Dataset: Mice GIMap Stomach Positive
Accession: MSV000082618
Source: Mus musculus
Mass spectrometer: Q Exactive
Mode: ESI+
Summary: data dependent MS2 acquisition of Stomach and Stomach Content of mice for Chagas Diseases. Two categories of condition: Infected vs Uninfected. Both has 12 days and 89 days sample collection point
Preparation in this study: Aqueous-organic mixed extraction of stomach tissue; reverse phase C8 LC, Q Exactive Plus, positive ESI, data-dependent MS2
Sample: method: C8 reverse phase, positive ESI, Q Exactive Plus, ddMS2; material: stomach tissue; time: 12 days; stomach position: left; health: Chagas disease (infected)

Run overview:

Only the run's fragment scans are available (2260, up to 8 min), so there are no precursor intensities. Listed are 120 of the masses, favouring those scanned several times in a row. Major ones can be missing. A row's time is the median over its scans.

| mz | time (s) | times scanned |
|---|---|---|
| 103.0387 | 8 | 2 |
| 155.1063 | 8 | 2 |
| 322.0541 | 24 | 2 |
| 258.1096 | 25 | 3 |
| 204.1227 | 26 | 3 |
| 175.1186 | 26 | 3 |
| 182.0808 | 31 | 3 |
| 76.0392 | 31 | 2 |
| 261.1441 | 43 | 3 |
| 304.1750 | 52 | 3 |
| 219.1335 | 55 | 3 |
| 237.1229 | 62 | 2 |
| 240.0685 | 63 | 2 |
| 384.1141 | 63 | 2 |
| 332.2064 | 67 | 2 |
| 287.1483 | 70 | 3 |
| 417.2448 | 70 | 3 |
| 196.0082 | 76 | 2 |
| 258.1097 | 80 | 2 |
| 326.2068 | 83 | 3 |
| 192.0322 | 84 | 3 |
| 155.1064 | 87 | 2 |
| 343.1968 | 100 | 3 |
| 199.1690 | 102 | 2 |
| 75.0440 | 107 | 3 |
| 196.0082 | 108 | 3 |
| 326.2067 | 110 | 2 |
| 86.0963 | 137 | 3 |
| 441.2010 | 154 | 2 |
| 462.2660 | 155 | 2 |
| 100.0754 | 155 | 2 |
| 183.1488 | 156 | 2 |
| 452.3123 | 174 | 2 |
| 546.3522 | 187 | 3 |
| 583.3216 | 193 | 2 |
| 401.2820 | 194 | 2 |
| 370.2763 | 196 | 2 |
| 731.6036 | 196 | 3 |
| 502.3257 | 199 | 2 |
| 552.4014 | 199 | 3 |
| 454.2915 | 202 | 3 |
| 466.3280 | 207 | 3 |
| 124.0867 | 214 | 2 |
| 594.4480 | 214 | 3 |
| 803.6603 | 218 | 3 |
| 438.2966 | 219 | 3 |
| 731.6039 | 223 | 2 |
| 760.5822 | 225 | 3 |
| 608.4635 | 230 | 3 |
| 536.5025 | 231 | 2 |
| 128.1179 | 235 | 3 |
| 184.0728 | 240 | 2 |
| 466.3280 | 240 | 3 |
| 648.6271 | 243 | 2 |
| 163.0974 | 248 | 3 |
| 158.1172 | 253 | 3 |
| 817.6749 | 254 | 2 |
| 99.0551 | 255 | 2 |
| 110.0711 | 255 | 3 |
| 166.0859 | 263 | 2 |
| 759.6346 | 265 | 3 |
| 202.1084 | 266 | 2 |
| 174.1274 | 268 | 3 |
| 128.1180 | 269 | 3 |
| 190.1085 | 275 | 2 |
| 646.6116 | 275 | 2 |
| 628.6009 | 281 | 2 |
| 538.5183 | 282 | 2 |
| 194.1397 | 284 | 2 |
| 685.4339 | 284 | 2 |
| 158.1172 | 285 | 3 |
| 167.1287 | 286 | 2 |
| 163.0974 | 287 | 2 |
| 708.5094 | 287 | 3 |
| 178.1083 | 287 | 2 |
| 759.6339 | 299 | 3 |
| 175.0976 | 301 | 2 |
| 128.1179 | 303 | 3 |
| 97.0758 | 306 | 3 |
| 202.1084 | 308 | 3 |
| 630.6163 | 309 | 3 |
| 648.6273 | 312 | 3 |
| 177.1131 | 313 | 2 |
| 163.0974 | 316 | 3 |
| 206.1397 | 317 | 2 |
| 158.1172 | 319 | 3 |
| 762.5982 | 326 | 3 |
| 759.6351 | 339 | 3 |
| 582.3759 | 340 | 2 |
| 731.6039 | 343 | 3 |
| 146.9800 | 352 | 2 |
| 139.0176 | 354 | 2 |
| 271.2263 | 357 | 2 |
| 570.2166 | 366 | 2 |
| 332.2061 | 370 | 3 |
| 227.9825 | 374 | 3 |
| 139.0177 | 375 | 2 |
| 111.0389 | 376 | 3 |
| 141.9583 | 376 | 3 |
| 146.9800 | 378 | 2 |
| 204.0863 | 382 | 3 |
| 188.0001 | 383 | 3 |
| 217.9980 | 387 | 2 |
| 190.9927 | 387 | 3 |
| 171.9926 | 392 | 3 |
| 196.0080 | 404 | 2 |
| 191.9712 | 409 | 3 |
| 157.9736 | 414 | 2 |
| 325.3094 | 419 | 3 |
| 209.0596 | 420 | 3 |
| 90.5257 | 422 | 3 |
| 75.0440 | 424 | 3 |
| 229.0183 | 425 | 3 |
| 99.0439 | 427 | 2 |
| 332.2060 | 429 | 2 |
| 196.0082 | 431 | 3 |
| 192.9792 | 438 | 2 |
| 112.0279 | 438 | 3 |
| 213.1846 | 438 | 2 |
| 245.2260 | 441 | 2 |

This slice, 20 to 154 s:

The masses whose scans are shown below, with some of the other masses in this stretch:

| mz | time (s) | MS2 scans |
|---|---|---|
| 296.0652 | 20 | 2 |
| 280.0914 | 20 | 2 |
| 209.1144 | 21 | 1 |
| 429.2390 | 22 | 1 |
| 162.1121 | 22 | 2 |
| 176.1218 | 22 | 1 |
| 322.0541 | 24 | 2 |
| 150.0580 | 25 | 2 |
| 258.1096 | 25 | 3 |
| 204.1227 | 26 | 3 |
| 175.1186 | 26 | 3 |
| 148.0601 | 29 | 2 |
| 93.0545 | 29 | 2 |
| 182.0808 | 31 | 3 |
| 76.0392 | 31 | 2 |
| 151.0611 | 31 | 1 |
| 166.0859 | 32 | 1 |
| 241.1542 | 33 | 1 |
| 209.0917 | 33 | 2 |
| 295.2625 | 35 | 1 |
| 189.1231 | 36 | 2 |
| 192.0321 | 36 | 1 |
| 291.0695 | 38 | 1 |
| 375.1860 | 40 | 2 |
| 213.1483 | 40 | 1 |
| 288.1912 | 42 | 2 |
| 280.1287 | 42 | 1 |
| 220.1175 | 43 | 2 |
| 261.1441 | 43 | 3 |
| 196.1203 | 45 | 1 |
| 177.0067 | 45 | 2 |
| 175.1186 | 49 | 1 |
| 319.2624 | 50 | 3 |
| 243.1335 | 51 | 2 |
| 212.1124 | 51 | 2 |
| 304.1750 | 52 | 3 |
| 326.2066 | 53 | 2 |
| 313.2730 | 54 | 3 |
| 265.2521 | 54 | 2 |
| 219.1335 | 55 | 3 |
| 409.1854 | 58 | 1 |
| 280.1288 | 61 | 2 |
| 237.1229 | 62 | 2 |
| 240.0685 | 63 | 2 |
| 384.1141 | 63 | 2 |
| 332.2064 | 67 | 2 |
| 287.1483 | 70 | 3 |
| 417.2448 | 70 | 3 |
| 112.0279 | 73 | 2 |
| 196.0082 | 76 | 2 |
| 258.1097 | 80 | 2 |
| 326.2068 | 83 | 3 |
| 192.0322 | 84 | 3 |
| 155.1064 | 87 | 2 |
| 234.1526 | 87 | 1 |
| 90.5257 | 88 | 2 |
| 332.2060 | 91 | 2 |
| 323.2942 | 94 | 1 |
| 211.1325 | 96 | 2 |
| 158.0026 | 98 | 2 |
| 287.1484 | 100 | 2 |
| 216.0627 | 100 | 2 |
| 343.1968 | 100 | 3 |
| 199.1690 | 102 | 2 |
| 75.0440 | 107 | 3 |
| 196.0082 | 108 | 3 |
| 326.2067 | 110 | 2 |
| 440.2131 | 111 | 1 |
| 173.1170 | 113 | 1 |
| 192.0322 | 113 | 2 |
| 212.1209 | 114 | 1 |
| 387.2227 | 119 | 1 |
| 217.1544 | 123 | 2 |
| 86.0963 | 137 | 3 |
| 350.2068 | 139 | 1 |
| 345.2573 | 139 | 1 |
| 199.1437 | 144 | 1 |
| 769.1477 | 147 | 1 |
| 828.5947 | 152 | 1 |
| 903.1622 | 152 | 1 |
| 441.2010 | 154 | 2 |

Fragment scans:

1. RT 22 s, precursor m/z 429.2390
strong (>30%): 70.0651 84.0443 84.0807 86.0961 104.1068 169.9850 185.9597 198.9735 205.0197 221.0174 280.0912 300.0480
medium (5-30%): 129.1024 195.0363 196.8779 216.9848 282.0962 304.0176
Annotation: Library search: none. Formula: undetermined. Low-mass fragments fit 129.1024 C6H13N2O+, 104.1068 C5H14NO+, 86.0961 C5H12N+, 84.0807 C5H10N+, 84.0443 C4H6NO+, 70.0651 C4H8N+. Possible markers: 104.1068 (choline), 86.0961 (leucine or isoleucine immonium), 84.0807 (lysine or pipecolate immonium).

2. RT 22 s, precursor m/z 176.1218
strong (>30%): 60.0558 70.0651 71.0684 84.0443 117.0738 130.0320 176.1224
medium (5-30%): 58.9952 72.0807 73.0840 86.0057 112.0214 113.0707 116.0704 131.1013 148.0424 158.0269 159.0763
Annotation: Composition C6H15N4O2+; not identified further. What was isolated is the M+1 isotope of that ion.

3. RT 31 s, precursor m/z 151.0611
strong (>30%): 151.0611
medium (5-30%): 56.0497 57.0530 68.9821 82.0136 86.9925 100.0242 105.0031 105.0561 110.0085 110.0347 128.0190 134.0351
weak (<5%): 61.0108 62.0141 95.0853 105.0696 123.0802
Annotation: Composition C5H12NO2S+; not identified further. What was isolated is the M+1 isotope of that ion.

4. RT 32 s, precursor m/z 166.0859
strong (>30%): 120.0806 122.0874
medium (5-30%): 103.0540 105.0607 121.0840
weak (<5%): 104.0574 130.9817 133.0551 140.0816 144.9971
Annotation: Phenylalanine, NC(Cc1ccccc1)C(=O)O; C9H11NO2, [M+H]+. No standard was run. Some main peaks are unassigned, so the spectrum may be mixed.

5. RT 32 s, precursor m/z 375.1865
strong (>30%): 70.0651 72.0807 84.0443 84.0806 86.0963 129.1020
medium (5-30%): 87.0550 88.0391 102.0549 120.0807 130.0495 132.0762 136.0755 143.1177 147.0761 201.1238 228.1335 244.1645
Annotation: Ion C15H27N4O7+, likely [M+H]+ of C15H26N4O7; structure open.
Assigned peaks:
- 70.0651 C4H8N+
- 72.0807 C4H10N+
- 84.0443 C4H6NO+
- 84.0806 C5H10N+
- 86.0963 C5H12N+
- 87.0550 C3H7N2O+
- 88.0391 C3H6NO2+
- 102.0549 C4H8NO2+
- 120.0807 C8H10N+
- 129.1020 C6H13N2O+
- 130.0495 C5H8NO3+
- 132.0762 C4H10N3O2+
- 136.0755 C8H10NO+
- 143.1177 C7H15N2O+
- 147.0761 C5H11N2O3+
- 201.1238 C9H17N2O3+
- 228.1335 C10H18N3O3+
- 244.1645 C11H22N3O3+
Chance of each structure for C15H26N4O7 [M+H]+:
- Gln-Asp-Ile, CCC(C)C(NC(=O)C(CC(=O)O)NC(=O)C(N)CCC(N)=O)C(=O)O, p=0.07
- Asn-Glu-Ile, CCC(C)C(NC(=O)C(CCC(=O)O)NC(=O)C(N)CC(N)=O)C(=O)O, p=0.03
- something else, p=0.90

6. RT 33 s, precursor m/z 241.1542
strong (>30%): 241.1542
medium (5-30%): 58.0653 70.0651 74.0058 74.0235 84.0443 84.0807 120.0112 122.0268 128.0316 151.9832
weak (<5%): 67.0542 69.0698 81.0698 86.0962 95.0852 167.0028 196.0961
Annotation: Composition C12H21N2O3+; not identified further. This scan alone may not settle the call.
Assigned peaks:
- 58.0653 C3H8N+
- 67.0542 C5H7+
- 69.0698 C5H9+
- 70.0651 C4H8N+
- 74.0235 C2H4NO2+
- 81.0698 C6H9+
- 84.0443 C4H6NO+
- 84.0807 C5H10N+
- 86.0962 C5H12N+
- 95.0852 C7H11+
- 196.0961 C10H14NO3+
- 241.1542 C12H21N2O3+ precursor

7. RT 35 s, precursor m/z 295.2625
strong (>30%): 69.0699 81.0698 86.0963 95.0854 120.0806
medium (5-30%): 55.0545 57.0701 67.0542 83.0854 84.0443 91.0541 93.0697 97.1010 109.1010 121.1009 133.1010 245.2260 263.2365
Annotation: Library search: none. Formula: undetermined. Neutral losses: CH4O to 263.2365. Low-mass fragments fit 121.1009 C9H13+, 109.1010 C8H13+, 97.1010 C7H13+, 95.0854 C7H11+, 93.0697 C7H9+, 91.0541 C7H7+, 86.0963 C5H12N+, 84.0443 C4H6NO+, 83.0854 C6H11+, 81.0698 C6H9+, 69.0699 C5H9+, 67.0542 C5H7+, 57.0701 C4H9+, 55.0545 C4H7+. Possible markers: 86.0963 (leucine or isoleucine immonium), 84.0443 (glutamate or glutamine fragment).

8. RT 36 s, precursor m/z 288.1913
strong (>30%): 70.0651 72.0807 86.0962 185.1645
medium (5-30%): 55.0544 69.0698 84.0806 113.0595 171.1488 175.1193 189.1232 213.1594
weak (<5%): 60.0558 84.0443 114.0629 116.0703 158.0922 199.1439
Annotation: Tentatively Ile-Val-Gly, CCC(C)C(N)C(=O)NC(C(=O)NCC(=O)O)C(C)C or a related isomer (C13H25N3O4, [M+H]+). Likely class: Polypeptides.
Assigned peaks:
- 55.0544 C4H7+
- 69.0698 C5H9+
- 70.0651 C4H8N+
- 72.0807 C4H10N+
- 84.0806 C5H10N+
- 86.0962 C5H12N+
- 113.0595 C6H9O2+
- 171.1488 C9H19N2O+
- 185.1645 C10H21N2O+
- 189.1232 C8H17N2O3+
- 199.1439 C10H19N2O2+
- 213.1594 C11H21N2O2+
Chance of each structure for C13H25N3O4 [M+H]+:
- Ile-Val-Gly, CCC(C)C(N)C(=O)NC(C(=O)NCC(=O)O)C(C)C, p=0.43
- Val-Ile-Gly, CCC(C)C(NC(=O)C(N)C(C)C)C(=O)NCC(=O)O, p=0.04
- something else, p=0.53

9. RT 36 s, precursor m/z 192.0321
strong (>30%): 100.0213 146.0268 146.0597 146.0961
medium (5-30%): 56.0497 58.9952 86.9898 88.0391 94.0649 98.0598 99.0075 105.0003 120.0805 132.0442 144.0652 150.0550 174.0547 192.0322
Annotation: Ion C6H10NO4S+, likely [M+H]+ of C6H9NO4S; structure open.
Assigned peaks:
- 56.0497 C3H6N+
- 58.9952 C2H3S+
- 86.9898 C3H3OS+
- 88.0391 C3H6NO2+
- 94.0649 C6H8N+
- 98.0598 C5H8NO+
- 99.0075 C4H3O3+
- 100.0213 C4H6NS+
- 105.0003 C3H5O2S+
- 144.0652 C6H10NO3+
- 146.0268 C5H8NO2S+
- 192.0322 C6H10NO4S+ precursor

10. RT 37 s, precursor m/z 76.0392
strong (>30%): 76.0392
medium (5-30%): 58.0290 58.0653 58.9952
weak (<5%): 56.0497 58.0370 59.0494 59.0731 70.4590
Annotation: Composition C2H6NO2+; not identified further.

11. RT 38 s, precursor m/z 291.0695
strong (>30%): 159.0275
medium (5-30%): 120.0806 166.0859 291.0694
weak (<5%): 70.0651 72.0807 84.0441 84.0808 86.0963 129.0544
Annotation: Likely Inosine, O=c1nc[nH]c2c1ncn2C1OC(CO)C(O)C1O (C10H12N4O5, [M+Na]+).
Assigned peaks:
- 70.0651 C4H8N+
- 120.0806 C8H10N+
- 159.0275 C5H4N4NaO+
- 166.0859 C9H12NO2+
- 291.0694 C10H12N4NaO5+ precursor
Chance of each structure for C10H12N4O5 [M+Na]+:
- Inosine, O=c1nc[nH]c2c1ncn2C1OC(CO)C(O)C1O, p=0.83
- something else, p=0.17

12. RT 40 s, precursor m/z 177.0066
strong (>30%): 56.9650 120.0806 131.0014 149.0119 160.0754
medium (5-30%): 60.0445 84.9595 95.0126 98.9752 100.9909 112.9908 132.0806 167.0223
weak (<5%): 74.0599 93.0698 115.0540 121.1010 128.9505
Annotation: Likely calcium adduct ion: CaC4H9O5+.

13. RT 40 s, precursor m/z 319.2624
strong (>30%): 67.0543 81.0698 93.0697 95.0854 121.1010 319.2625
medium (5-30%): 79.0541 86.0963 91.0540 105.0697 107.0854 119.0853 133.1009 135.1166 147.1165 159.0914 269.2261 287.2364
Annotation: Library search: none. Formula: undetermined. Neutral losses: CH4O to 287.2364. Low-mass fragments fit 147.1165 C11H15+, 135.1166 C10H15+, 133.1009 C10H13+, 121.1010 C9H13+, 119.0853 C9H11+, 107.0854 C8H11+, 105.0697 C8H9+, 95.0854 C7H11+, 93.0697 C7H9+, 91.0540 C7H7+, 86.0963 C5H12N+, 81.0698 C6H9+, 79.0541 C6H7+, 67.0543 C5H7+. Possible markers: 91.0540 (benzyl or tropylium), 86.0963 (leucine or isoleucine immonium).

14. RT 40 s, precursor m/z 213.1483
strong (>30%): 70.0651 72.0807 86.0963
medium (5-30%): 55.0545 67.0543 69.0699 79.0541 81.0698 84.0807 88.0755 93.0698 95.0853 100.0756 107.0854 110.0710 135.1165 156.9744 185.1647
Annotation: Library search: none. Formula: undetermined. Low-mass fragments fit 135.1165 C10H15+, 107.0854 C8H11+, 95.0853 C7H11+, 93.0698 C7H9+, 81.0698 C6H9+, 79.0541 C6H7+, 69.0699 C5H9+, 67.0543 C5H7+, 55.0545 C4H7+.

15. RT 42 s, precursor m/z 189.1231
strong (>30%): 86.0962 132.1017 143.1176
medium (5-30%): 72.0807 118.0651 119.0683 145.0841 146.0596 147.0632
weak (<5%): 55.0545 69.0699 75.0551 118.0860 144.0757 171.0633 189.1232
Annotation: Tentatively Gly-Ile, CCC(C)C(NC(=O)CN)C(=O)O or a related isomer (C8H16N2O3, [M+H]+).
Assigned peaks:
- 72.0807 C4H10N+
- 86.0962 C5H12N+
- 118.0651 C8H8N+
- 132.1017 C6H14NO2+
- 143.1176 C7H15N2O+
- 189.1232 C8H17N2O3+ precursor

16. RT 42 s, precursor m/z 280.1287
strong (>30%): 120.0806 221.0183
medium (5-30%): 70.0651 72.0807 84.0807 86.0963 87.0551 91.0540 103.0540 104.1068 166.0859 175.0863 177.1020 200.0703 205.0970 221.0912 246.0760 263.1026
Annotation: Tentatively asparaginyl-phenylalanine, NC(=O)CC(N)C(=O)NC(Cc1ccccc1)C(=O)O or a related isomer (C13H17N3O4, [M+H]+).
Assigned peaks:
- 70.0651 C4H8N+
- 72.0807 C4H10N+
- 84.0807 C5H10N+
- 86.0963 C5H12N+
- 87.0551 C3H7N2O+
- 91.0540 C7H7+
- 103.0540 C8H7+
- 104.1068 C5H14NO+
- 120.0806 C8H10N+
- 166.0859 C9H12NO2+
- 175.0863 C10H11N2O+
- 177.1020 C10H13N2O+
- 200.0703 C12H10NO2+
- 205.0970 C11H13N2O2+
- 221.0912 C11H13N2O3+
- 263.1026 C13H15N2O4+

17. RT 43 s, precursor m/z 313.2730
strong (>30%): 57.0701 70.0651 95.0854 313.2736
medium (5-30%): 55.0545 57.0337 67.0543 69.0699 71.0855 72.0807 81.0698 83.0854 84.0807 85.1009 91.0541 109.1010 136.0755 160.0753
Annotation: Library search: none. Formula: undetermined. Low-mass fragments fit 109.1010 C8H13+, 95.0854 C7H11+, 91.0541 C7H7+, 85.1009 C6H13+, 84.0807 C5H10N+, 83.0854 C6H11+, 81.0698 C6H9+, 72.0807 C4H10N+, 71.0855 C5H11+, 70.0651 C4H8N+, 69.0699 C5H9+, 67.0543 C5H7+, 57.0701 C4H9+, 57.0337 C3H5O+, 55.0545 C4H7+. Possible markers: 91.0541 (benzyl or tropylium), 84.0807 (lysine or pipecolate immonium), 70.0651 (proline immonium).

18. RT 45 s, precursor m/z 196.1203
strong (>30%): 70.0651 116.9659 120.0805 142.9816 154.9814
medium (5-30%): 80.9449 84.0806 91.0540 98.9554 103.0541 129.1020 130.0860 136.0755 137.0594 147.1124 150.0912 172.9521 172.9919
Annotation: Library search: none. Formula: undetermined. Low-mass fragments fit 150.0912 C9H12NO+, 136.0755 C8H10NO+, 130.0860 C6H12NO2+, 129.1020 C6H13N2O+, 120.0805 C8H10N+. Possible markers: 136.0755 (tyrosine immonium), 120.0805 (phenylalanine immonium).

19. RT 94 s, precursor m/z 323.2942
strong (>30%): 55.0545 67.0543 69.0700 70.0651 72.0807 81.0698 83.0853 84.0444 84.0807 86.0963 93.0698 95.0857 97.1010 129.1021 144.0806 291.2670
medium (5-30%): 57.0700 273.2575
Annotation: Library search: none. Formula: undetermined. Low-mass fragments fit 97.1010 C7H13+, 95.0857 C7H11+, 93.0698 C7H9+, 86.0963 C5H12N+, 84.0807 C5H10N+, 84.0444 C4H6NO+, 83.0853 C6H11+, 81.0698 C6H9+, 72.0807 C4H10N+, 70.0651 C4H8N+, 69.0700 C5H9+, 67.0543 C5H7+, 57.0700 C4H9+, 55.0545 C4H7+. Possible markers: 86.0963 (leucine or isoleucine immonium), 84.0807 (lysine or pipecolate immonium), 84.0444 (glutamate or glutamine fragment).

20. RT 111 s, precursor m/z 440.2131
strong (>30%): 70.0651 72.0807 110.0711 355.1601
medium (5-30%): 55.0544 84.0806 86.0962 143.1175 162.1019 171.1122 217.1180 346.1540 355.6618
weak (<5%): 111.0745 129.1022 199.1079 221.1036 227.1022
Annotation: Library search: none. Ranked ion formulas (unconfirmed): C19H30N5O7+, score 0.19. Low-mass fragments fit 171.1122 C8H15N2O2+, 162.1019 C9H12N3+, 143.1175 C7H15N2O+, 110.0711 C5H8N3+, 86.0962 C5H12N+, 84.0806 C5H10N+, 72.0807 C4H10N+, 70.0651 C4H8N+, 55.0544 C4H7+. Possible markers: 110.0711 (histidine immonium), 70.0651 (proline immonium).

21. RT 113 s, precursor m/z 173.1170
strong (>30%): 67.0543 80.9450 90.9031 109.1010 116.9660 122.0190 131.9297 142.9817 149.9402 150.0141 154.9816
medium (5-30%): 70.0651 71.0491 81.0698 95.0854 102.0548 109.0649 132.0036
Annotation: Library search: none. Formula: undetermined. Neutral losses: CH2O2 + H2O to 109.1010. Low-mass fragments fit 109.1010 C8H13+, 102.0548 C4H8NO2+, 95.0854 C7H11+, 81.0698 C6H9+, 71.0491 C4H7O+, 67.0543 C5H7+.

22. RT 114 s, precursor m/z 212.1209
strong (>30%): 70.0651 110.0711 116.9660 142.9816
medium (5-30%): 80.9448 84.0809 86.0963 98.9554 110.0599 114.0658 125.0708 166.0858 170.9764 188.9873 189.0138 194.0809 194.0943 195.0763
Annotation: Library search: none. Formula: undetermined. Low-mass fragments fit 110.0711 C5H8N3+, 86.0963 C5H12N+, 84.0809 C5H10N+, 70.0651 C4H8N+. Possible markers: 110.0711 (histidine immonium), 86.0963 (leucine or isoleucine immonium), 70.0651 (proline immonium).

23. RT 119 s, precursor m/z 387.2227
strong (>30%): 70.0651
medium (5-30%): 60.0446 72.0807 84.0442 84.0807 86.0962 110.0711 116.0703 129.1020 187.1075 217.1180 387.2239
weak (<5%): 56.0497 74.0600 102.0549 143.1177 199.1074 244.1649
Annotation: Ion formula probably C17H31N4O6+.
Assigned peaks:
- 60.0446 C2H6NO+
- 70.0651 C4H8N+
- 72.0807 C4H10N+
- 74.0600 C3H8NO+
- 84.0442 C4H6NO+
- 84.0807 C5H10N+
- 86.0962 C5H12N+
- 110.0711 C5H8N3+
- 116.0703 C5H10NO2+
- 129.1020 C6H13N2O+
- 143.1177 C7H15N2O+
- 187.1075 C8H15N2O3+
- 217.1180 C9H17N2O4+
- 387.2239 C17H31N4O6+ precursor

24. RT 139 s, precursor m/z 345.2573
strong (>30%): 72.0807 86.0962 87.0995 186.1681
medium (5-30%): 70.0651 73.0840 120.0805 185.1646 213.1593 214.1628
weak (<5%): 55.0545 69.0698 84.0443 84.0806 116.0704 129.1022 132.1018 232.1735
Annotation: Tentatively Val-Leu-Ile, CCC(C)C(NC(=O)C(CC(C)C)NC(=O)C(N)C(C)C)C(=O)O or a related isomer (C17H33N3O4, [M+H]+). What was isolated is the M+1 isotope of that ion.

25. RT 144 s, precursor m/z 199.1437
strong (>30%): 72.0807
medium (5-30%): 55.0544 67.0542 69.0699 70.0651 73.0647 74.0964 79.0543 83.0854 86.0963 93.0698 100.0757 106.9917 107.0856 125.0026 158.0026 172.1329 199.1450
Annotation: Ion formula probably C10H19N2O2+.
Assigned peaks:
- 55.0544 C4H7+
- 67.0542 C5H7+
- 69.0699 C5H9+
- 70.0651 C4H8N+
- 72.0807 C4H10N+
- 73.0647 C4H9O+
- 74.0964 C4H12N+
- 79.0543 C6H7+
- 83.0854 C6H11+
- 86.0963 C5H12N+
- 93.0698 C7H9+
- 100.0757 C5H10NO+
- 107.0856 C8H11+
- 172.1329 C9H18NO2+
- 199.1450 C10H19N2O2+ precursor

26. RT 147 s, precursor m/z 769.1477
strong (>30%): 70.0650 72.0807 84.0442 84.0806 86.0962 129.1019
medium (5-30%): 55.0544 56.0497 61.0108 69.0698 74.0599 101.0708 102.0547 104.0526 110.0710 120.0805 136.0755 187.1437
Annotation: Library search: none. Formula: undetermined. Low-mass fragments fit 136.0755 C8H10NO+, 129.1019 C6H13N2O+, 120.0805 C8H10N+, 110.0710 C5H8N3+, 102.0547 C4H8NO2+, 101.0708 C4H9N2O+, 86.0962 C5H12N+, 84.0806 C5H10N+, 84.0442 C4H6NO+, 74.0599 C3H8NO+, 72.0807 C4H10N+, 70.0650 C4H8N+, 69.0698 C5H9+, 56.0497 C3H6N+, 55.0544 C4H7+. Possible markers: 120.0805 (phenylalanine immonium), 110.0710 (histidine immonium), 86.0962 (leucine or isoleucine immonium).

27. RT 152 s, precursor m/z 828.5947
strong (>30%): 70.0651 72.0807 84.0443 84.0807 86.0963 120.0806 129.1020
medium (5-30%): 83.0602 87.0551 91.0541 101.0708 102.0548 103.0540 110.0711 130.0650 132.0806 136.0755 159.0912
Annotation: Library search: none. Formula: undetermined. Low-mass fragments fit 159.0912 C10H11N2+, 136.0755 C8H10NO+, 132.0806 C9H10N+, 130.0650 C9H8N+, 129.1020 C6H13N2O+, 120.0806 C8H10N+, 110.0711 C5H8N3+, 103.0540 C8H7+, 102.0548 C4H8NO2+, 101.0708 C4H9N2O+, 91.0541 C7H7+, 87.0551 C3H7N2O+, 86.0963 C5H12N+, 84.0807 C5H10N+, 84.0443 C4H6NO+, 83.0602 C4H7N2+, 72.0807 C4H10N+, 70.0651 C4H8N+. Possible markers: 136.0755 (tyrosine immonium), 120.0806 (phenylalanine immonium), 110.0711 (histidine immonium).

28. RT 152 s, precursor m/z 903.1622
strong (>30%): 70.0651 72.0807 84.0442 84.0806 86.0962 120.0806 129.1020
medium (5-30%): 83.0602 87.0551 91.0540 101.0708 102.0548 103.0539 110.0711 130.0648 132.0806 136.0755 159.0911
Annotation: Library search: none. Formula: undetermined. Low-mass fragments fit 159.0911 C10H11N2+, 136.0755 C8H10NO+, 132.0806 C9H10N+, 130.0648 C9H8N+, 129.1020 C6H13N2O+, 120.0806 C8H10N+, 110.0711 C5H8N3+, 103.0539 C8H7+, 102.0548 C4H8NO2+, 101.0708 C4H9N2O+, 91.0540 C7H7+, 87.0551 C3H7N2O+, 86.0962 C5H12N+, 84.0806 C5H10N+, 84.0442 C4H6NO+, 83.0602 C4H7N2+, 72.0807 C4H10N+, 70.0651 C4H8N+. Possible markers: 136.0755 (tyrosine immonium), 120.0806 (phenylalanine immonium), 110.0711 (histidine immonium).

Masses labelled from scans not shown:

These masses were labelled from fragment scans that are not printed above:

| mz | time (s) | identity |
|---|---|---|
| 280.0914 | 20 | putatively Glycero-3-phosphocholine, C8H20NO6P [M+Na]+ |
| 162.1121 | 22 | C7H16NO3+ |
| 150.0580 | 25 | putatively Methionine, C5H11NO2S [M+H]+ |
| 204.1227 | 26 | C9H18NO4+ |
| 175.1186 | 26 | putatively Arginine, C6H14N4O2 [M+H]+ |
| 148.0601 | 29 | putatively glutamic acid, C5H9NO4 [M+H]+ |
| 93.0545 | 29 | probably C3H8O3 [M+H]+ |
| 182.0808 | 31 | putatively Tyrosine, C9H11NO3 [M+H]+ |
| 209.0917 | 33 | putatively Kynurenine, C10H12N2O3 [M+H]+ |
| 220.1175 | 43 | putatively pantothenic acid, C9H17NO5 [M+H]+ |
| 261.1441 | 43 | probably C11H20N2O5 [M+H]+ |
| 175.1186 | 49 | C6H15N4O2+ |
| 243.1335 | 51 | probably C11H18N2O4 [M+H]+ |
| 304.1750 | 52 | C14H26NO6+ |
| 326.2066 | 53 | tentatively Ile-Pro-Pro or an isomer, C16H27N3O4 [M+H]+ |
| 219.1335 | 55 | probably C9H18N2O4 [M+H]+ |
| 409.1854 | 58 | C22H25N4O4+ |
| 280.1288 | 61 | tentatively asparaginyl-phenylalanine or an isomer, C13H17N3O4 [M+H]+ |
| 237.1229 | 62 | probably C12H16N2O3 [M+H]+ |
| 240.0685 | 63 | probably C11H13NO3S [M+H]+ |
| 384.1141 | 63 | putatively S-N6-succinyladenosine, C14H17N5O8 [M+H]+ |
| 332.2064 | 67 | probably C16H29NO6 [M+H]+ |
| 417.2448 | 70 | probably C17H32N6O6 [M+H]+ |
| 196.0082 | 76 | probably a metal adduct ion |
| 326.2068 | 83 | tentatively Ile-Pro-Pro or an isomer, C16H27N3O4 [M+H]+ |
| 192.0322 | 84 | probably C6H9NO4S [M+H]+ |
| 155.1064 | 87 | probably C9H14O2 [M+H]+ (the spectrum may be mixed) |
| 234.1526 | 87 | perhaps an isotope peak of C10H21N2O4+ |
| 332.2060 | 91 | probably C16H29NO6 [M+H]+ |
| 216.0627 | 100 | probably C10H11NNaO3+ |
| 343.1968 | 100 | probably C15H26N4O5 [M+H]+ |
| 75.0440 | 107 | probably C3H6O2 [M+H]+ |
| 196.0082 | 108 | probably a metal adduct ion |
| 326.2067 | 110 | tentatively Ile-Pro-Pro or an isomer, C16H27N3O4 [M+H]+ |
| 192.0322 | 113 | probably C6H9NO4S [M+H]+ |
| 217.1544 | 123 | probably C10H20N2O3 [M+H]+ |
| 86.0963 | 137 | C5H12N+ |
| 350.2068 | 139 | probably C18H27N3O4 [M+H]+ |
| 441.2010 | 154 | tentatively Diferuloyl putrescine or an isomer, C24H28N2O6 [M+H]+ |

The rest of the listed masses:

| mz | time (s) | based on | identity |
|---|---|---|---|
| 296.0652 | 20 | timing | probably [M+K]+ of the molecule that gives 280.0914 (putatively Glycero-3-phosphocholine) |
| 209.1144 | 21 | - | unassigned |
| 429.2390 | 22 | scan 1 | unassigned |
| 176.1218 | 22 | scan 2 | perhaps an isotope peak of C6H15N4O2+ |
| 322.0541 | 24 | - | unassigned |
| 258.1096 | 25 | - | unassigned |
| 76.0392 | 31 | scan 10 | probably C2H6NO2+ |
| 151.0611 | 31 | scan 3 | perhaps an isotope peak of C5H12NO2S+ |
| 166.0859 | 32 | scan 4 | likely Phenylalanine, C9H11NO2 [M+H]+ (the spectrum may be mixed) |
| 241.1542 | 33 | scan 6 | probably C12H21N2O3+ |
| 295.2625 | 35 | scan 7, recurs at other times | unassigned (perhaps background, or a peak's tail) |
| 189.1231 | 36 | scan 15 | tentatively Gly-Ile or an isomer, C8H16N2O3 [M+H]+ |
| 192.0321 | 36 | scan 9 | probably C6H9NO4S [M+H]+ |
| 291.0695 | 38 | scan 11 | likely Inosine, C10H12N4O5 [M+Na]+ |
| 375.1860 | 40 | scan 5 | probably C15H26N4O7 [M+H]+ |
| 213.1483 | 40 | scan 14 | unassigned |
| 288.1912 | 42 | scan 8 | tentatively Ile-Val-Gly or an isomer, C13H25N3O4 [M+H]+ |
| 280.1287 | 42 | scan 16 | tentatively asparaginyl-phenylalanine or an isomer, C13H17N3O4 [M+H]+ |
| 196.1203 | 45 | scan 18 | unassigned |
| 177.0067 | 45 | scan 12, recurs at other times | probably a calcium adduct ion (perhaps background, or a peak's tail) |
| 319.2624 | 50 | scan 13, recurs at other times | unassigned (perhaps background, or a peak's tail) |
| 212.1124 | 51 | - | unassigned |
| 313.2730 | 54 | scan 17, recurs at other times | unassigned (perhaps background, or a peak's tail) |
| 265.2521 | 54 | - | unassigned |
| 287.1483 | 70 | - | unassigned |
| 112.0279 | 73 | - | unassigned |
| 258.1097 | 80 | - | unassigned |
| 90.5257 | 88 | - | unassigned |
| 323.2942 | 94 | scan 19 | unassigned |
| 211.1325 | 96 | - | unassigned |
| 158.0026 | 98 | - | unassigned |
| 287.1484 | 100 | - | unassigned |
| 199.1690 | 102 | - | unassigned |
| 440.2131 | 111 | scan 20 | unassigned |
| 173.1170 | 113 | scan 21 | unassigned |
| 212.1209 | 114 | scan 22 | unassigned |
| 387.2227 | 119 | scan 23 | tentatively C17H31N4O6+ |
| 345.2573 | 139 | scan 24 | perhaps an isotope peak of C17H34N3O4+ |
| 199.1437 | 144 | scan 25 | tentatively C10H19N2O2+ |
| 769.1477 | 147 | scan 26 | unassigned |
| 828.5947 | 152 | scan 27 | unassigned |
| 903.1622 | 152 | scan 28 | unassigned |

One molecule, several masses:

- At 20 s, 2 masses probably come from one molecule, putatively Glycero-3-phosphocholine (C8H20NO6P): 280.0914 [M+Na]+ and 296.0652 [M+K]+.